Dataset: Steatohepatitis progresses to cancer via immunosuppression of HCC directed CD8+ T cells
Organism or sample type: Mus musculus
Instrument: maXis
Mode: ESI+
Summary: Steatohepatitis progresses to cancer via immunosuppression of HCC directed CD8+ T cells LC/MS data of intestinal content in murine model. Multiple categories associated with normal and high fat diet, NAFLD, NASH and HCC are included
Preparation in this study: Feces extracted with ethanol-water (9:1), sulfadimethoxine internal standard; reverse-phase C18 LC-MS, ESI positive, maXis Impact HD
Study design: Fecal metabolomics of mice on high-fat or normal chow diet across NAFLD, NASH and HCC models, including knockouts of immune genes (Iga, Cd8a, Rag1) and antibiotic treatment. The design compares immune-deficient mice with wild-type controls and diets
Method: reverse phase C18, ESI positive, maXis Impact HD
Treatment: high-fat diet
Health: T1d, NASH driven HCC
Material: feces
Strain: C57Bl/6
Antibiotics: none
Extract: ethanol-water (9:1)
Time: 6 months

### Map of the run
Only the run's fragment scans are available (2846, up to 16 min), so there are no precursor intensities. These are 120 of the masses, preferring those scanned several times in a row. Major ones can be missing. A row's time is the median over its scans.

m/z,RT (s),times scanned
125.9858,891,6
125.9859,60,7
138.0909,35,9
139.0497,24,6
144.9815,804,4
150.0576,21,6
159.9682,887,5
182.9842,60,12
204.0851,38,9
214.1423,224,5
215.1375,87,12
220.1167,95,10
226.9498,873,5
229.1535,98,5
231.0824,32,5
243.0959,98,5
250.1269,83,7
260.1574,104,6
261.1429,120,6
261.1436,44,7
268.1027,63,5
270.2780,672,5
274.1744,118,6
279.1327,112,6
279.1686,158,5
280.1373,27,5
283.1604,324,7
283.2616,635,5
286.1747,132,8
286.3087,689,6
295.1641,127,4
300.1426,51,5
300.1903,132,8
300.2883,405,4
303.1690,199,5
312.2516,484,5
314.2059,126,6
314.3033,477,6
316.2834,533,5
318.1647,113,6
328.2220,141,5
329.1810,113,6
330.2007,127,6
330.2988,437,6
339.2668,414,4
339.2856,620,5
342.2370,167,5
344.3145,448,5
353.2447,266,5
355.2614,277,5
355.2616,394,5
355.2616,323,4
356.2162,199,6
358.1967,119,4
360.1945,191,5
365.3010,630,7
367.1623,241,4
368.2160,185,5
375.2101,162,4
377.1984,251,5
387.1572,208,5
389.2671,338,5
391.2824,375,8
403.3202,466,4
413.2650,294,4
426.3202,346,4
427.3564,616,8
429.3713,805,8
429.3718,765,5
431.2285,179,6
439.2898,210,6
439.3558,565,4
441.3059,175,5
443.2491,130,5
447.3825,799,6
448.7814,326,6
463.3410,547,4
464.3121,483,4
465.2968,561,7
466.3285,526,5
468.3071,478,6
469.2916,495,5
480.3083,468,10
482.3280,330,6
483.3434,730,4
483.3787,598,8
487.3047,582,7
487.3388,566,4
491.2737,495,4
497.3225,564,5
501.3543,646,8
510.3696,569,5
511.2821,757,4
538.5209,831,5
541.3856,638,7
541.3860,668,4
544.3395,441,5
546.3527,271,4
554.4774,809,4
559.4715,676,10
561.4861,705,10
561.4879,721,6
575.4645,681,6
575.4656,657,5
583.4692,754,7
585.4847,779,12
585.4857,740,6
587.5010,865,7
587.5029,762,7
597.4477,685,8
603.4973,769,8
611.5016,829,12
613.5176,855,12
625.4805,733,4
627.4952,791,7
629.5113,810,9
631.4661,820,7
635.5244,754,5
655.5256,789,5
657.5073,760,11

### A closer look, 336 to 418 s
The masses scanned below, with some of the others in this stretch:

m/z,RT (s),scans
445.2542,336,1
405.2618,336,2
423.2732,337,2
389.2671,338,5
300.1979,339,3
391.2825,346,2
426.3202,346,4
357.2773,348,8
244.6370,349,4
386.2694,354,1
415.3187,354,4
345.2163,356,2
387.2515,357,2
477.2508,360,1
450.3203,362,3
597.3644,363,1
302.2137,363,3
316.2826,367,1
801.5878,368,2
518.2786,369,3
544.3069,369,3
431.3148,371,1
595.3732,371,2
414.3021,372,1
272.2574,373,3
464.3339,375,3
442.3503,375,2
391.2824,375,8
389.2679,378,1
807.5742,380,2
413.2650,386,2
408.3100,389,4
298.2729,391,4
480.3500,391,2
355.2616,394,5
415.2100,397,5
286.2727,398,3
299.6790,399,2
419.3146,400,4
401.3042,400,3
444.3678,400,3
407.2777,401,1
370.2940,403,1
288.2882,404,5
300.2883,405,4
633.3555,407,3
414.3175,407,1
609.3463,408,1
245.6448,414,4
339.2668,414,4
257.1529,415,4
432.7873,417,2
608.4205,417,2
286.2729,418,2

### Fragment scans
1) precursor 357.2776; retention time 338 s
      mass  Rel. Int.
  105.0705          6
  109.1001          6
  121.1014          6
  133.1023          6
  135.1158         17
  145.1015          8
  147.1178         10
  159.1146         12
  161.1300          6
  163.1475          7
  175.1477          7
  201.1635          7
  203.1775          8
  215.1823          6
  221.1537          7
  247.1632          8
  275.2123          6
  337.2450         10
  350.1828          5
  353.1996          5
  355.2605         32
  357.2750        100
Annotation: Tentative composition C24H37O2+.

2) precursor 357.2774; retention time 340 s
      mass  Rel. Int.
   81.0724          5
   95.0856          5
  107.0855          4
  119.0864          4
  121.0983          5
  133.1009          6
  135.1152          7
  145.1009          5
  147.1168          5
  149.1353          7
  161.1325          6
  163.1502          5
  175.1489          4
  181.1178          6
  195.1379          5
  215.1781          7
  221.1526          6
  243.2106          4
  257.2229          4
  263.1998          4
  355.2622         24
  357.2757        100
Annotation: Ion formula C24H37O2+; adduct and structure open.

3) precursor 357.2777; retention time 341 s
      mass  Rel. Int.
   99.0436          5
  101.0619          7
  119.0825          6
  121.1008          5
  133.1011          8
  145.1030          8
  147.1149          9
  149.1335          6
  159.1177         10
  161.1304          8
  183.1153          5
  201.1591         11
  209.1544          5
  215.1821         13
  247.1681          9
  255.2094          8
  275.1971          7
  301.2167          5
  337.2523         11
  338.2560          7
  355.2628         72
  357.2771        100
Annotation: Ion formula C24H37O2+; adduct and structure open. This scan alone may not settle the call.

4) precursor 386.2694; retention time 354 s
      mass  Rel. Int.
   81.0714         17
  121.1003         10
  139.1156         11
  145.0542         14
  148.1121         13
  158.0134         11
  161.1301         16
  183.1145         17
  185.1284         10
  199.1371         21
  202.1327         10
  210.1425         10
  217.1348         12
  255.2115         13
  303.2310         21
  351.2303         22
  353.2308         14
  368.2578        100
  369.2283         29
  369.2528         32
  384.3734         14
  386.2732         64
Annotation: Neutral losses: H2O to 368.2578. Small ions: 148.1121 C10H14N+, 121.1003 C9H13+.

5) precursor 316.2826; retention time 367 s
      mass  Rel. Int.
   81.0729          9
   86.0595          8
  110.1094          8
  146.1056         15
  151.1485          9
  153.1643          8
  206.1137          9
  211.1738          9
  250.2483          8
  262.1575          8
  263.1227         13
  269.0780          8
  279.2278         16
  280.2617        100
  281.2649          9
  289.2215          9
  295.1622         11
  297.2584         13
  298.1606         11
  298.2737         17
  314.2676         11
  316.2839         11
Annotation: Ion formula C18H38NO3+; adduct and structure open.
Peak formulas, by exact mass: 86.0595 C4H8NO+ | 151.1485 C11H19+ | 153.1643 C11H21+ | 280.2617 C18H34NO+ (2 H2O lost) | 298.2737 C18H36NO2+ (H2O lost) | 316.2839 C18H38NO3+ (precursor)

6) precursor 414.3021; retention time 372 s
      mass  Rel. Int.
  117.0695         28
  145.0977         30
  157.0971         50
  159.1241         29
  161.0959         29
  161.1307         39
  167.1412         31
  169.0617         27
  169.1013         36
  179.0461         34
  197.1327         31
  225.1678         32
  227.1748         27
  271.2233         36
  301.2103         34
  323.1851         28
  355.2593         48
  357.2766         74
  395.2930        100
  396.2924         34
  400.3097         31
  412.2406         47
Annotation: Neutral losses: H2O to 396.2924. Small ions: 169.1013 C13H13+, 117.0695 C9H9+.

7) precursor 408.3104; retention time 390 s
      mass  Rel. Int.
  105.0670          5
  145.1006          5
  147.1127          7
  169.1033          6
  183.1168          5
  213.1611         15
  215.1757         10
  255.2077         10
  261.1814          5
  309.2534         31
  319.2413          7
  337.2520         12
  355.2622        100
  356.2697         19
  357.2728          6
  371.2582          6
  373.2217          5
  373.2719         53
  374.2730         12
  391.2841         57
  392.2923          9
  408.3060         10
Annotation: [M+NH4]+ of C24H38O4; probably 12-Ketolithocholic acid, CC(CCC(=O)O)C1CCC2C3CCC4CC(O)CCC4(C)C3CC(=O)C12C or a near isomer. Class: Steroids and steroid derivatives.
Chance of each structure for C24H38O4 [M+NH4]+: 0.46 12-Ketolithocholic acid, CC(CCC(=O)O)C1CCC2C3CCC4CC(O)CCC4(C)C3CC(=O)C12C | 0.07 3a,7k-chenodeoxy-cholic-acid, CC(CCC(=O)O)C1CCC2C3C(=O)CC4CC(O)CCC4(C)C3CCC12C | 0.04 3beta-Hydroxy-11-oxo-5beta-cholan-24-oic Acid, CC(CCC(=O)O)C1CCC2C3CCC4CC(O)CCC4(C)C3C(=O)CC12C | 0.03 CC(CCC(=O)O)C1CCC2C3CCC4CCCCC4(C)C3C(=O)C(O)C12C | 0.40 not listed
Peak formulas, by exact mass: 145.1006 C11H13+ | 183.1168 C14H15+ | 319.2413 C24H31+ | 337.2520 C24H33O+ | 355.2622 C24H35O2+ (2 H2O + NH3 lost) | 356.2697 C24H36O2+• | 373.2719 C24H37O3+ (H2O + NH3 lost) | 391.2841 C24H39O4+ (NH3 lost) | 408.3060 C24H42NO4+ (precursor)

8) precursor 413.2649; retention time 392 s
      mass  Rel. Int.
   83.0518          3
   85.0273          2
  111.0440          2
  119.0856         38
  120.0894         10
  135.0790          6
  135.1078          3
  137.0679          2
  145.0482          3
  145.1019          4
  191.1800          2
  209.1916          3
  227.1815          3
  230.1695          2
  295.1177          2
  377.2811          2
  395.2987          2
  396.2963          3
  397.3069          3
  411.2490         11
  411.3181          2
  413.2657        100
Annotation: Elutes with scan 7, and the two masses fit one molecule, C24H38O4, as [M+NH4]+ there and [M+Na]+ here. The ion is then C24H38NaO4+.
Peak formulas, by exact mass: 85.0273 C4H5O2+ | 111.0440 C6H7O2+ | 119.0856 C9H11+ | 135.0790 C9H11O+ | 145.0482 C6H9O4+ | 191.1800 C14H23+ | 413.2657 C24H38NaO4+ (precursor)

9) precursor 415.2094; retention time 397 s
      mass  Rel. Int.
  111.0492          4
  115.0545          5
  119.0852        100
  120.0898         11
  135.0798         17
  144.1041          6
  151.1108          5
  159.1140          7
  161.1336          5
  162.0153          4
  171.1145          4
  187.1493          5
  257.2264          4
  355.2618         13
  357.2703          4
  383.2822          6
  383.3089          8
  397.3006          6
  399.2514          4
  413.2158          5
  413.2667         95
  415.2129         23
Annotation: Likely formula C24H30O6 ([M+H]+, ion C24H31O6+).

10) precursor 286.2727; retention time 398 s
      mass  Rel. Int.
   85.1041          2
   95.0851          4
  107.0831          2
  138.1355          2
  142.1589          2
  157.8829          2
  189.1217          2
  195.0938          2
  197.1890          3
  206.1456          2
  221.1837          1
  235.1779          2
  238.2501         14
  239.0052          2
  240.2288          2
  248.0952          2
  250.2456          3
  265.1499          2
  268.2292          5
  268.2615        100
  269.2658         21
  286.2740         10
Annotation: Likely formula C17H35NO2 ([M+H]+, ion C17H36NO2+). This scan alone may not settle the call.
Peak formulas, by exact mass: 95.0851 C7H11+ | 268.2615 C17H34NO+ (H2O lost) | 286.2740 C17H36NO2+ (precursor)

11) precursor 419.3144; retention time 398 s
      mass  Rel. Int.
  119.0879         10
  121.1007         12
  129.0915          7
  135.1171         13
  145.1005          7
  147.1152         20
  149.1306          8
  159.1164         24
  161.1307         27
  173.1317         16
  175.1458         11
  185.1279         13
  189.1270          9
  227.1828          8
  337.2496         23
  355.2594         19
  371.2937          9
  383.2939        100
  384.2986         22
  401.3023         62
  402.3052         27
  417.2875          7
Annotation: Likely formula C26H42O4 ([M+H]+, ion C26H43O4+). Class: Steroids and steroid derivatives.
Peak formulas, by exact mass: 121.1007 C9H13+ | 129.0915 C7H13O2+ | 135.1171 C10H15+ | 145.1005 C11H13+ | 159.1164 C12H15+ | 173.1317 C13H17+ | 189.1270 C13H17O+ | 337.2496 C24H33O+ | 371.2937 C25H39O2+ (CH4O2 lost) | 383.2939 C26H39O2+ (2 H2O lost) | 401.3023 C26H41O3+ (H2O lost)

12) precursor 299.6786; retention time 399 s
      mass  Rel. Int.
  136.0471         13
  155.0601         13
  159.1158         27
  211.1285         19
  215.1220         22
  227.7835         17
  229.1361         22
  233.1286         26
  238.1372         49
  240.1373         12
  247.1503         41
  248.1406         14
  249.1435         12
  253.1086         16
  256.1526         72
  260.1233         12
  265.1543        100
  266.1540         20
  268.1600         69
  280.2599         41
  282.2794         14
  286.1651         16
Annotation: Unassigned.

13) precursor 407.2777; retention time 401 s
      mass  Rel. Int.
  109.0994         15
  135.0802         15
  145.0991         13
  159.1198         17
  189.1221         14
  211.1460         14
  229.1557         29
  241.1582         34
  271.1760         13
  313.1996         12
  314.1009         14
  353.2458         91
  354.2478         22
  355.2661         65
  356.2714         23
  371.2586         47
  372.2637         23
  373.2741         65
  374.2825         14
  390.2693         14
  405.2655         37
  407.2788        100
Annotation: Likely formula C24H38O5 ([M+H]+, ion C24H39O5+).

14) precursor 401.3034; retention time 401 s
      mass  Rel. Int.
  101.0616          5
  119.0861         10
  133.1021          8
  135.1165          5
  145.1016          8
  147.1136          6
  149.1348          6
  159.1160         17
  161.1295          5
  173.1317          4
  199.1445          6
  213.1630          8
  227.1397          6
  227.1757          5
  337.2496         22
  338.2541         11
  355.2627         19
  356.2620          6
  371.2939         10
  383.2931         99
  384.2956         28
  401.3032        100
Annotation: Elutes with scan 11, and the two masses fit one molecule, C26H42O4, as [M+H]+ there and [M+H-H2O]+ here. Without that clue: [M+H-2H2O]+ of C26H44O5; a weak lead is CCOC(=O)CCC(C)C1CCC2C3C(O)C(O)C4CC(O)CCC4(C)C3CCC12C or something close to it. Class: Steroids and steroid derivatives.
Chance of each structure for C26H44O5 [M+H-2H2O]+: 0.40 CCOC(=O)CCC(C)C1CCC2C3C(O)C(O)C4CC(O)CCC4(C)C3CCC12C | 0.60 not listed
Peak formulas, by exact mass: 119.0861 C9H11+ | 135.1165 C10H15+ | 145.1016 C11H13+ | 159.1160 C12H15+ | 173.1317 C13H17+ | 213.1630 C16H21+ | 337.2496 C24H33O+ | 355.2627 C24H35O2+ (C2H6O lost) | 371.2939 C25H39O2+ (CH2O lost) | 383.2931 C26H39O2+ (H2O lost) | 401.3032 C26H41O3+ (precursor)

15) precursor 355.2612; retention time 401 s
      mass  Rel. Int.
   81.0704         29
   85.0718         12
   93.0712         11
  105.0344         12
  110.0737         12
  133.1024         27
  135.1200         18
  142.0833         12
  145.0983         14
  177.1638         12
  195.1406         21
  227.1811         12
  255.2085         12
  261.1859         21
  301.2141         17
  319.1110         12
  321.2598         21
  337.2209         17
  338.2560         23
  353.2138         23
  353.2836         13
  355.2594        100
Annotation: Ion formula C24H35O2+; adduct and structure open. This scan alone may not settle the call.

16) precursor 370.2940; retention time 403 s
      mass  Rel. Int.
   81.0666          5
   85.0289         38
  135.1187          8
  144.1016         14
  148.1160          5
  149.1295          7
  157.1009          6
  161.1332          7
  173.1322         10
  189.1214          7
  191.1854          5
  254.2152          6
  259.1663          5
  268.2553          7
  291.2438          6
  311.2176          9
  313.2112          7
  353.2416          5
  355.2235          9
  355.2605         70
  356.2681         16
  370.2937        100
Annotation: acylcarnitine; CAR 14:1; C21H39NO4; [M+H]+.
Peak formulas, by exact mass: 85.0289 C4H5O2+ | 144.1016 C7H14NO2+ | 157.1009 C12H13+ | 173.1322 C13H17+ | 370.2937 C21H40NO4+ (precursor)

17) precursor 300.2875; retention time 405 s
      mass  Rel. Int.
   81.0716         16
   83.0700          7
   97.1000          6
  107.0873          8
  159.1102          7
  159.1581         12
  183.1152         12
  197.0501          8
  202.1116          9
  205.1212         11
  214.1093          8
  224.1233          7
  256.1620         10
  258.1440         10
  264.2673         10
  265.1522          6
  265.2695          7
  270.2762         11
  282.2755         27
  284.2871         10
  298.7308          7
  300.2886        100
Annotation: Ion formula C18H38NO2+; adduct and structure open.

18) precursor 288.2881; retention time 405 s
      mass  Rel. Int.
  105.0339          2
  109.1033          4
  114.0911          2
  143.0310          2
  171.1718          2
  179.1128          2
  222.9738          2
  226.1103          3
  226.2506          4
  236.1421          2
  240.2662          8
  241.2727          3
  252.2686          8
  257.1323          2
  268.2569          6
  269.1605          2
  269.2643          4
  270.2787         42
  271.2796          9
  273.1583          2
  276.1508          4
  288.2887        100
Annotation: Likely formula C17H37NO2 ([M+H]+, ion C17H38NO2+).
Peak formulas, by exact mass: 114.0911 C6H12NO+ | 240.2662 C16H34N+ (CH4O2 lost) | 252.2686 C17H34N+ (2 H2O lost) | 270.2787 C17H36NO+ (H2O lost) | 288.2887 C17H38NO2+ (precursor)

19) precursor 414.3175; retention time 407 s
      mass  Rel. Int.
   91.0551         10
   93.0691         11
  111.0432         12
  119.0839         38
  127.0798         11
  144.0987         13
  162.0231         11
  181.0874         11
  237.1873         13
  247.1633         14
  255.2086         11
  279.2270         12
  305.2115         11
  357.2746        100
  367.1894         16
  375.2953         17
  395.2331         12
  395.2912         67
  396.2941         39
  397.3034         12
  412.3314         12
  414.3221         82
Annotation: Small ions: 93.0691 C7H9+, 91.0551 C7H7+.

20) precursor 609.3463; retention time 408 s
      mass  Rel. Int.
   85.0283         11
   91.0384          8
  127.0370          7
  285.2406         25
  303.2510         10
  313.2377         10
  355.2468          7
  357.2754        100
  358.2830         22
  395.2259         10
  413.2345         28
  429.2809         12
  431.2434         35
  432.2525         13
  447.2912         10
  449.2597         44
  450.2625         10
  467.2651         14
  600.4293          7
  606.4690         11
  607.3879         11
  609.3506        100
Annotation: Neutral losses: C12H20O10 to 285.2406. Small ions: 91.0384 C3H7O3+, 85.0283 C4H5O2+.

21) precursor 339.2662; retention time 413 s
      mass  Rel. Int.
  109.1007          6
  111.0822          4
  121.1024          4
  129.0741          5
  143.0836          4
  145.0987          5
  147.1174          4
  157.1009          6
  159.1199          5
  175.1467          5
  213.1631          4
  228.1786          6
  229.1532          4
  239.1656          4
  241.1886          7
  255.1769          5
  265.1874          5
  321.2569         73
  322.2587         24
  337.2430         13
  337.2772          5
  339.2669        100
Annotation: Tentative composition C24H35O+.
Peak formulas, by exact mass: 109.1007 C8H13+ | 147.1174 C11H15+ | 157.1009 C12H13+ | 175.1467 C13H19+ | 213.1631 C16H21+ | 321.2569 C24H33+ (H2O lost) | 339.2669 C24H35O+ (precursor)

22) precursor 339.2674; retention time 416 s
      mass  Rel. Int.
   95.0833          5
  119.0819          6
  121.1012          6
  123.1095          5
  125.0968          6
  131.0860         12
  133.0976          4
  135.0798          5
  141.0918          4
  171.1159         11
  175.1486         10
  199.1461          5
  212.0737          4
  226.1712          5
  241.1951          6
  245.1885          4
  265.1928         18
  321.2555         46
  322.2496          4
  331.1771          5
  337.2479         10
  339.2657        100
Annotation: Tentative composition C24H35O+.
Peak formulas, by exact mass: 121.1012 C9H13+ | 125.0968 C8H13O+ | 131.0860 C10H11+ | 135.0798 C9H11O+ | 171.1159 C13H15+ | 175.1486 C13H19+ | 199.1461 C15H19+ | 226.1712 C17H22+• | 241.1951 C18H25+ (C6H10O lost) | 245.1885 C17H25O+ (C7H10 lost) | 265.1928 C20H25+ (C4H10O lost) | 321.2555 C24H33+ (H2O lost) | 339.2657 C24H35O+ (precursor)

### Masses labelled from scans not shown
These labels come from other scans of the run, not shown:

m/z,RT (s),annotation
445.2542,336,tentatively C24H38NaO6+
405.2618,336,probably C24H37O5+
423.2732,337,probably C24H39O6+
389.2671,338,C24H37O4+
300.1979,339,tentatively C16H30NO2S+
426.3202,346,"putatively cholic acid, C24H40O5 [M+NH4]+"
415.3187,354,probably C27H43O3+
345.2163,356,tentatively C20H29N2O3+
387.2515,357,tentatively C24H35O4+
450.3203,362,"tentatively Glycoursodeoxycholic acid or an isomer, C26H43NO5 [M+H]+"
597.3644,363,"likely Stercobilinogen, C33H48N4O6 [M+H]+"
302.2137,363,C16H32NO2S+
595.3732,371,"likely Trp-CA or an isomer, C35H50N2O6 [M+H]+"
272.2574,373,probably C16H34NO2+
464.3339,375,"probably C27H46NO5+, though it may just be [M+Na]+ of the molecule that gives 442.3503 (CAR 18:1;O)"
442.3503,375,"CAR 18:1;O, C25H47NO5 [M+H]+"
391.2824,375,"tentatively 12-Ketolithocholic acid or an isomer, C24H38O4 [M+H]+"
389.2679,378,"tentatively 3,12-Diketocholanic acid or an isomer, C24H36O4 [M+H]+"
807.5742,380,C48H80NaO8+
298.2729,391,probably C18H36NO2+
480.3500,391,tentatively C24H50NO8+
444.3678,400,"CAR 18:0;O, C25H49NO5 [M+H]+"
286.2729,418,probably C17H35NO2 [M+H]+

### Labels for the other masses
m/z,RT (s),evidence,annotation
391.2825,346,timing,probably [M+H-H2O]+ of the molecule that gives 426.3202 (putatively cholic acid)
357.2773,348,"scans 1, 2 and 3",tentatively C24H37O2+
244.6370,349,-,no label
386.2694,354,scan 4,no label
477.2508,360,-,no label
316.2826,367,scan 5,C18H38NO3+
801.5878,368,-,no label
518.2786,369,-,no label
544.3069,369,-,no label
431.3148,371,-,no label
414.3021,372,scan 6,no label
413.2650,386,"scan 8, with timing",probably [M+Na]+ of the molecule that gives 408.3100 (likely 12-Ketolithocholic acid or an isomer)
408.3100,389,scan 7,"likely 12-Ketolithocholic acid or an isomer, C24H38O4 [M+NH4]+"
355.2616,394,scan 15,probably C24H35O2+
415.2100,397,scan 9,probably C24H30O6 [M+H]+
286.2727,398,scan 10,probably C17H35NO2 [M+H]+
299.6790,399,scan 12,no label
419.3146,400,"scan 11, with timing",probably [M+H-H2O]+ of the molecule that gives 401.3042 (C26H44O5)
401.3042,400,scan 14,"tentatively CCOC(=O)CCC(C)C1CCC2C3C(O)C(O)C4CC(O)CCC4(C)C3CCC12C or an isomer, C26H44O5 [M+H-2H2O]+"
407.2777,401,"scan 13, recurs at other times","probably C24H38O5 [M+H]+ (perhaps background, or a peak's tail)"
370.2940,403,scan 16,"CAR 14:1, C21H39NO4 [M+H]+"
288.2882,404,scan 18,probably C17H37NO2 [M+H]+
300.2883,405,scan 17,probably C18H38NO2+
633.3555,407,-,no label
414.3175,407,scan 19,no label
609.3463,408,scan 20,no label
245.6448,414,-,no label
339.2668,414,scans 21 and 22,tentatively C24H35O+
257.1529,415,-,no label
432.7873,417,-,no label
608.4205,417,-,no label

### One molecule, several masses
- At 346 s, 2 masses probably come from one molecule, putatively cholic acid (C24H40O5): 426.3202 [M+NH4]+ and 391.2825 [M+H-H2O]+.
- At 389 s, 2 masses probably come from one molecule, likely 12-Ketolithocholic acid or an isomer (C24H38O4): 408.3100 [M+NH4]+ and 413.2650 [M+Na]+.
- At 400 s, 2 masses probably come from one molecule, tentatively CCOC(=O)CCC(C)C1CCC2C3C(O)C(O)C4CC(O)CCC4(C)C3CCC12C or an isomer (C26H44O5): 401.3042 [M+H-2H2O]+ and 419.3146 [M+H-H2O]+.